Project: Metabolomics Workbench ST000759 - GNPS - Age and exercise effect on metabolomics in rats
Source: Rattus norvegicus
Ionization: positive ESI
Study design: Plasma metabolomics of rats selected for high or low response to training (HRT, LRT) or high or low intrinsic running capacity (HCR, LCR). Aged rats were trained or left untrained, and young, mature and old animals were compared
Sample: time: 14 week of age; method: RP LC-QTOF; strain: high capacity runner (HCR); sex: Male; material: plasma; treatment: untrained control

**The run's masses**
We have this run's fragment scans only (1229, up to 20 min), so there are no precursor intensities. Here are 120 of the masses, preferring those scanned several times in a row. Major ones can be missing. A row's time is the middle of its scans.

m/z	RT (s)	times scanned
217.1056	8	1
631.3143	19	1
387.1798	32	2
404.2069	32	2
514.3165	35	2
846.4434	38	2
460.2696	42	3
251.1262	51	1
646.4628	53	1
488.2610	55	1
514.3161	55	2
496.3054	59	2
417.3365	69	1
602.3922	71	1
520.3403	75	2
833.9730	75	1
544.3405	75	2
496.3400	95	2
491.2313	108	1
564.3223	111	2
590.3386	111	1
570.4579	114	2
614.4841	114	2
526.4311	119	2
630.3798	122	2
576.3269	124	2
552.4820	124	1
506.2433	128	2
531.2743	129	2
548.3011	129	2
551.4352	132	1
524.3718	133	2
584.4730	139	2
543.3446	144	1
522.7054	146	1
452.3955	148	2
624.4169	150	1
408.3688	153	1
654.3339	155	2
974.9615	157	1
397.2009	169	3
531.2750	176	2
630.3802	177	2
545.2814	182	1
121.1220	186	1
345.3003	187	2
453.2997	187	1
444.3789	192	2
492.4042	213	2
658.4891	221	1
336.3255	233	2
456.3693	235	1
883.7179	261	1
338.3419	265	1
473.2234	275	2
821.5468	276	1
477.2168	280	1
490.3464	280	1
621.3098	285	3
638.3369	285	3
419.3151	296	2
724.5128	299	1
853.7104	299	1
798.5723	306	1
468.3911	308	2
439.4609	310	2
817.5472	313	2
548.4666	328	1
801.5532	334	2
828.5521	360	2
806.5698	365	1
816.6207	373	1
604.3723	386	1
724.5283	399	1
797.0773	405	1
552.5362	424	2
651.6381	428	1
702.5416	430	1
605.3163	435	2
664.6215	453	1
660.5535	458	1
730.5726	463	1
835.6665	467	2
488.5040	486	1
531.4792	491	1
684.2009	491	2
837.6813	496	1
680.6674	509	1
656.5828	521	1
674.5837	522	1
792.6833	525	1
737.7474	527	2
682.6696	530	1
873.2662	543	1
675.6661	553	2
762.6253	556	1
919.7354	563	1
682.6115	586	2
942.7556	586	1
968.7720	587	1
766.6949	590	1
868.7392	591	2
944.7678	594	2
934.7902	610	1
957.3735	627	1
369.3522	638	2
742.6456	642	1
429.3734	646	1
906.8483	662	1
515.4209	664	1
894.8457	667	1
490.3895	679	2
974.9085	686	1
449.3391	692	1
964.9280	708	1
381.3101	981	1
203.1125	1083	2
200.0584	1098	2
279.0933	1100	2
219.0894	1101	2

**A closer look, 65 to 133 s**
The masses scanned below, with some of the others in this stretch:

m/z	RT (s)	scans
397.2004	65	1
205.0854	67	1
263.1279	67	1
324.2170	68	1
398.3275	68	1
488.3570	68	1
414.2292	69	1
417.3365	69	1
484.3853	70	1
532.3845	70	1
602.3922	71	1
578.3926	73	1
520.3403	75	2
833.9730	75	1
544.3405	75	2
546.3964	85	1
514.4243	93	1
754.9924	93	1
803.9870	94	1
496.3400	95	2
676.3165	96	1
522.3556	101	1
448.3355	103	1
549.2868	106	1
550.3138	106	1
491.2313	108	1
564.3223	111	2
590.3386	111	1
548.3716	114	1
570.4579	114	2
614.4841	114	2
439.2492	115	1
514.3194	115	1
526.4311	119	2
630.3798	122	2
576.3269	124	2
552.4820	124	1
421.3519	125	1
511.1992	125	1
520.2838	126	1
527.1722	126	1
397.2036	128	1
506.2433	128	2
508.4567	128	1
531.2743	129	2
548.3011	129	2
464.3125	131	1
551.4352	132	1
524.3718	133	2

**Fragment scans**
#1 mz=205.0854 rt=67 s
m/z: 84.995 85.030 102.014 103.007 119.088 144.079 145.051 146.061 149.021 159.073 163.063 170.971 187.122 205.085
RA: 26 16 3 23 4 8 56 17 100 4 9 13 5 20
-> The ion is C12H13O3+. A better scan would help confirm this. Much of the strong signal is not assigned to this ion.

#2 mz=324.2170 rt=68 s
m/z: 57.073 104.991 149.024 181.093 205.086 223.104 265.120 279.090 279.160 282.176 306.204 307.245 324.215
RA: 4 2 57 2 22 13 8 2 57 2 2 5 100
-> Tentative composition C18H30NO4+. A better scan would help confirm this. Estimated probability 0.89.
Peak assignments: 149.024 C8H5O3+; 279.160 C16H23O4+ (loss of C2H7N); 324.215 C18H30NO4+ (precursor)

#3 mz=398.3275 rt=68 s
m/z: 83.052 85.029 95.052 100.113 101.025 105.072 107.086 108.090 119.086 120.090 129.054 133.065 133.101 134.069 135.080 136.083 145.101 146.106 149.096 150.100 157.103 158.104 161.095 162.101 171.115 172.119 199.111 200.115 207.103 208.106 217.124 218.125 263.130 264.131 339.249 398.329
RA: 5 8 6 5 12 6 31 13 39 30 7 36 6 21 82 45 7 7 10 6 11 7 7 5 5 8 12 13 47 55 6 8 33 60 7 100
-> Tentative composition C23H44NO4+.

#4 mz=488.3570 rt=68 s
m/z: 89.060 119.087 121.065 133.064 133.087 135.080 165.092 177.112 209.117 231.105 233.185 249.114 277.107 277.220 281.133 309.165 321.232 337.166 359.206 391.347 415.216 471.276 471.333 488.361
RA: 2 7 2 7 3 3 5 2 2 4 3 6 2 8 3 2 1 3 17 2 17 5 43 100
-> Likely CC(C)(C)CC(C)(C)c1ccc(OCCOCCOCCOCCOCCOCCO)cc1 (C26H46O7, [M+NH4]+). Estimated probability 0.77. Class: Benzene and substituted derivatives.
Possible structures for C26H46O7 [M+NH4]+ (probability): CC(C)(C)CC(C)(C)c1ccc(OCCOCCOCCOCCOCCOCCO)cc1, p=0.77; not listed, p=0.23
Peak assignments: 121.065 C8H9O+; 135.080 C9H11O+; 209.117 C12H17O3+; 249.114 C14H17O4+; 359.206 C18H31O7+ (piece *c1ccc(OCCOCCOCCOCCOCCOCCO)cc1); 471.333 C26H47O7+ (loss of NH3); 488.361 C26H50NO7+ (precursor)

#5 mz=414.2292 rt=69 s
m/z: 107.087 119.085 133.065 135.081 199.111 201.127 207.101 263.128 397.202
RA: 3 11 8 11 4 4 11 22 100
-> Likely formula C24H28O5 ([M+NH4]+, ion C24H32NO5+). Estimated probability 0.86.
Peak assignments: 119.085 C9H11+; 133.065 C9H9O+; 135.081 C9H11O+; 207.101 C12H15O3+; 263.128 C15H19O4+ (loss of C9H13NO); 397.202 C24H29O5+ (loss of NH3)

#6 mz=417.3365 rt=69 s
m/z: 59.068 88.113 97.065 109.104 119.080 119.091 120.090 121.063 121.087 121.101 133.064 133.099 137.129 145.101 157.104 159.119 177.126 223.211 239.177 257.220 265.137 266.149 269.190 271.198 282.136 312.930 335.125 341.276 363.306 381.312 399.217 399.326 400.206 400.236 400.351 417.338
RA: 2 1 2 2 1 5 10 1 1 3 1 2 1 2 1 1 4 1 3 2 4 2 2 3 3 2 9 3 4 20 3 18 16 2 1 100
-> The ion is C27H45O3+.

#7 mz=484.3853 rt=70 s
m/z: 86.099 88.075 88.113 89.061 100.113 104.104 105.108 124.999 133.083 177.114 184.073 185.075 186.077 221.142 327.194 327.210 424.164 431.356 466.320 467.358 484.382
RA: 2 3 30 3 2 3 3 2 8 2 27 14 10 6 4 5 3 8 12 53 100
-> Precursor loses NH3 to 467.358. Small ions: 89.061 C4H9O2+, 88.113 C5H14N+.

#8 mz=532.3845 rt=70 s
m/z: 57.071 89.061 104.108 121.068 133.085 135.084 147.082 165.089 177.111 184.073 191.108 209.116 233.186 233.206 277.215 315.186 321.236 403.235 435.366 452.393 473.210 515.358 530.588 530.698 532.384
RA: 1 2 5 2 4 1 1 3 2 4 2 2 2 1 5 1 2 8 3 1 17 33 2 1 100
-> [M+NH4]+ of C28H50O8; best candidate, uncertain: CC(C)(C)CC(C)(C)c1ccc(OCCOCCOCCOCCOCCOCCOCCO)cc1. A better scan would help confirm this. Estimated probability 0.60.
Possible structures for C28H50O8 [M+NH4]+ (probability): CC(C)(C)CC(C)(C)c1ccc(OCCOCCOCCOCCOCCOCCOCCO)cc1, p=0.60; CCCCCCCCc1ccc(OCCOCCOCCOCCOCCOCCOCCO)cc1, p=0.06; not listed, p=0.34
Peak assignments: 403.235 C20H35O8+ (loss of C8H19N); 515.358 C28H51O8+ (loss of NH3); 532.384 C28H54NO8+ (precursor)

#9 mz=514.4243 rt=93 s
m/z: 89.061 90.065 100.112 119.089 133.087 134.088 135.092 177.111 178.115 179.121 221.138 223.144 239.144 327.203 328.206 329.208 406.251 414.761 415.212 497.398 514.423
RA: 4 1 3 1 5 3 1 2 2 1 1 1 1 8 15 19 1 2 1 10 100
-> Precursor loses NH3 to 497.398. Small ions: 133.087 C6H13O3+, 100.112 C6H14N+, 89.061 C4H9O2+.

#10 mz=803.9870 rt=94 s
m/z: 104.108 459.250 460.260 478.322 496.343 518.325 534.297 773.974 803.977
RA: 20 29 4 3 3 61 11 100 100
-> Precursor loses CH2O to 773.974. Small ions: 104.108 C5H14NO+.

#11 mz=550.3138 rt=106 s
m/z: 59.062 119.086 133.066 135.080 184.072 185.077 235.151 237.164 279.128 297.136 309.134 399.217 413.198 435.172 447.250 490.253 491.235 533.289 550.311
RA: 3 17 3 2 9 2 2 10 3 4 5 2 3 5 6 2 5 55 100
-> Precursor loses NH3 to 533.289. Small ions: 119.086 C9H11+.

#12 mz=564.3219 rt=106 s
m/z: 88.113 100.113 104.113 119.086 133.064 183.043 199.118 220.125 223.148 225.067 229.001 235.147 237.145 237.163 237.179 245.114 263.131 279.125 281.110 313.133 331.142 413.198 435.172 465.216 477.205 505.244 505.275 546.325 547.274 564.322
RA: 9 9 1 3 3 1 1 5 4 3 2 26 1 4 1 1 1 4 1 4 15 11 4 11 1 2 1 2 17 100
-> Small ions: 119.086 C9H11+, 100.113 C6H14N+.

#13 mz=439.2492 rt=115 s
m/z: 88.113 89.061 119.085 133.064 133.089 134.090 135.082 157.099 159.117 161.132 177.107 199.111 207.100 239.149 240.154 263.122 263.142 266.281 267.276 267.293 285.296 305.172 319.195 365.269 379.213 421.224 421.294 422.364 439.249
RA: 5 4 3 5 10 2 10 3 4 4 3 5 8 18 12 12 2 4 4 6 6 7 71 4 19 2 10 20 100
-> Small ions: 161.132 C12H17+, 159.117 C12H15+.

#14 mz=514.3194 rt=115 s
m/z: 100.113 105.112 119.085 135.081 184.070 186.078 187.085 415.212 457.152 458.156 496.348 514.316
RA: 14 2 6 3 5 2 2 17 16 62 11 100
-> Small ions: 135.081 C9H11O+, 119.085 C9H11+.

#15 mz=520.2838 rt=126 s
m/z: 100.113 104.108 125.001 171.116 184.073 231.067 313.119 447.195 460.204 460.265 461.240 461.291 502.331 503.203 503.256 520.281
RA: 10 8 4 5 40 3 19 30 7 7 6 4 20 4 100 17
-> Precursor loses NH3 to 503.256. Formula candidates: C27H42N3O5S+ 0.54. Under C27H42N3O5S+: fragments: 503.256 C27H39N2O5S+, 460.265 C25H38N3O3S+, 447.195 C23H31N2O5S+, 313.119 C17H17N2O4+, 171.116 C13H15+, 100.113 C6H14N+.

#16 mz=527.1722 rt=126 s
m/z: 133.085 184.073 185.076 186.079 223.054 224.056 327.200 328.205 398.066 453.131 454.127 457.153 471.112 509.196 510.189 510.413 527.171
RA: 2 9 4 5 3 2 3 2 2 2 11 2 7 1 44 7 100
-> Tentative composition C23H38KO7P2+. Another ion of the same compound would help confirm this.

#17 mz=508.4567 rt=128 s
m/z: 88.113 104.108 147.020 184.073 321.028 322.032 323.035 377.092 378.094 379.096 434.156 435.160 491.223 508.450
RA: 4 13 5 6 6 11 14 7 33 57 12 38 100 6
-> Tentative composition C28H62NO6+. This spectrum alone may not be enough to confirm it. Much of the strong signal is not assigned to this ion.

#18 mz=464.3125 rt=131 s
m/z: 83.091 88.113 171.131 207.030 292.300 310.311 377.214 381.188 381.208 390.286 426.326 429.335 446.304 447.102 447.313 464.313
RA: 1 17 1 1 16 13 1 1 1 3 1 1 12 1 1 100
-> Probably LPE O-18:2, C23H46NO6P, as [M+H]+. Estimated probability 0.88.
Peak assignments: 88.113 C5H14N+; 292.300 C20H38N+ (loss of C3H9O6P); 310.311 C20H40NO+ (loss of C3H7O5P); 446.304 C23H45NO5P+ (loss of H2O); 464.313 C23H47NO6P+ (precursor)

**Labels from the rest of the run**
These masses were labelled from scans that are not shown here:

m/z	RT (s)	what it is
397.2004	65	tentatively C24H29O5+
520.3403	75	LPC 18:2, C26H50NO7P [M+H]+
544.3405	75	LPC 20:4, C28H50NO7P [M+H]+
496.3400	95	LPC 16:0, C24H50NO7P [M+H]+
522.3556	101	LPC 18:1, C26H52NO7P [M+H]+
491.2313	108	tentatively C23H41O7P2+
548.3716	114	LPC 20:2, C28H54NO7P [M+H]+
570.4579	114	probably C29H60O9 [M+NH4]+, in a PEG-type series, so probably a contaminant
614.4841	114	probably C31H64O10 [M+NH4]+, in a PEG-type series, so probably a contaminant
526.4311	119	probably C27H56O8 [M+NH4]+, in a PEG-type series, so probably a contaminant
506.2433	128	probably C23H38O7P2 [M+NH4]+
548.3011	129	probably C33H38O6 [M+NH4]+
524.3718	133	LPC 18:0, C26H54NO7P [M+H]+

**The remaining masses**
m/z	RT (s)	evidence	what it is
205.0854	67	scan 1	probably C12H13O3+ (the spectrum may be mixed)
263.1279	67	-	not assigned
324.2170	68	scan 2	tentatively C18H30NO4+
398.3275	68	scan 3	tentatively C23H44NO4+
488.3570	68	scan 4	likely CC(C)(C)CC(C)(C)c1ccc(OCCOCCOCCOCCOCCOCCO)cc1, C26H46O7 [M+NH4]+, usually a lab contaminant
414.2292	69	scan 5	probably C24H28O5 [M+NH4]+
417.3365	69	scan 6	probably C27H45O3+
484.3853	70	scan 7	not assigned
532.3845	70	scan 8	tentatively CC(C)(C)CC(C)(C)c1ccc(OCCOCCOCCOCCOCCOCCOCCO)cc1, C28H50O8 [M+NH4]+, usually a lab contaminant
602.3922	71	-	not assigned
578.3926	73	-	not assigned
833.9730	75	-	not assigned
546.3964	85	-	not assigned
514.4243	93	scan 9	not assigned
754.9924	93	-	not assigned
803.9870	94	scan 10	not assigned
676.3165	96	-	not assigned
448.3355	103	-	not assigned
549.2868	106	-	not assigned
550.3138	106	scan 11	not assigned
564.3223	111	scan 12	not assigned
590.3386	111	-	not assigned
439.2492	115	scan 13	not assigned
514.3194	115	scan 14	not assigned
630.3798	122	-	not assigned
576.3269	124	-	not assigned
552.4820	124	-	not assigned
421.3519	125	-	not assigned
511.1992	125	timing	probably [M+Na]+ of the molecule that gives 506.2433 (C23H38O7P2)
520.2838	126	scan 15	not assigned
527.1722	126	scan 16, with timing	probably [M+K]+ of the molecule that gives 506.2433 (C23H38O7P2)
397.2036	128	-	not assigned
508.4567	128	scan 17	tentatively C28H62NO6+ (the spectrum may be mixed)
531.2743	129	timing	probably [M+H]+ of the molecule that gives 548.3011 (C33H38O6)
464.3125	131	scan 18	likely LPE O-18:2, C23H46NO6P [M+H]+
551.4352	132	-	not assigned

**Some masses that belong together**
- At 128 s, 3 masses probably come from one molecule, C23H38O7P2: 506.2433 [M+NH4]+, 511.1992 [M+Na]+ and 527.1722 [M+K]+.
- At 129 s, 2 masses probably come from one molecule, C33H38O6: 548.3011 [M+NH4]+ and 531.2743 [M+H]+.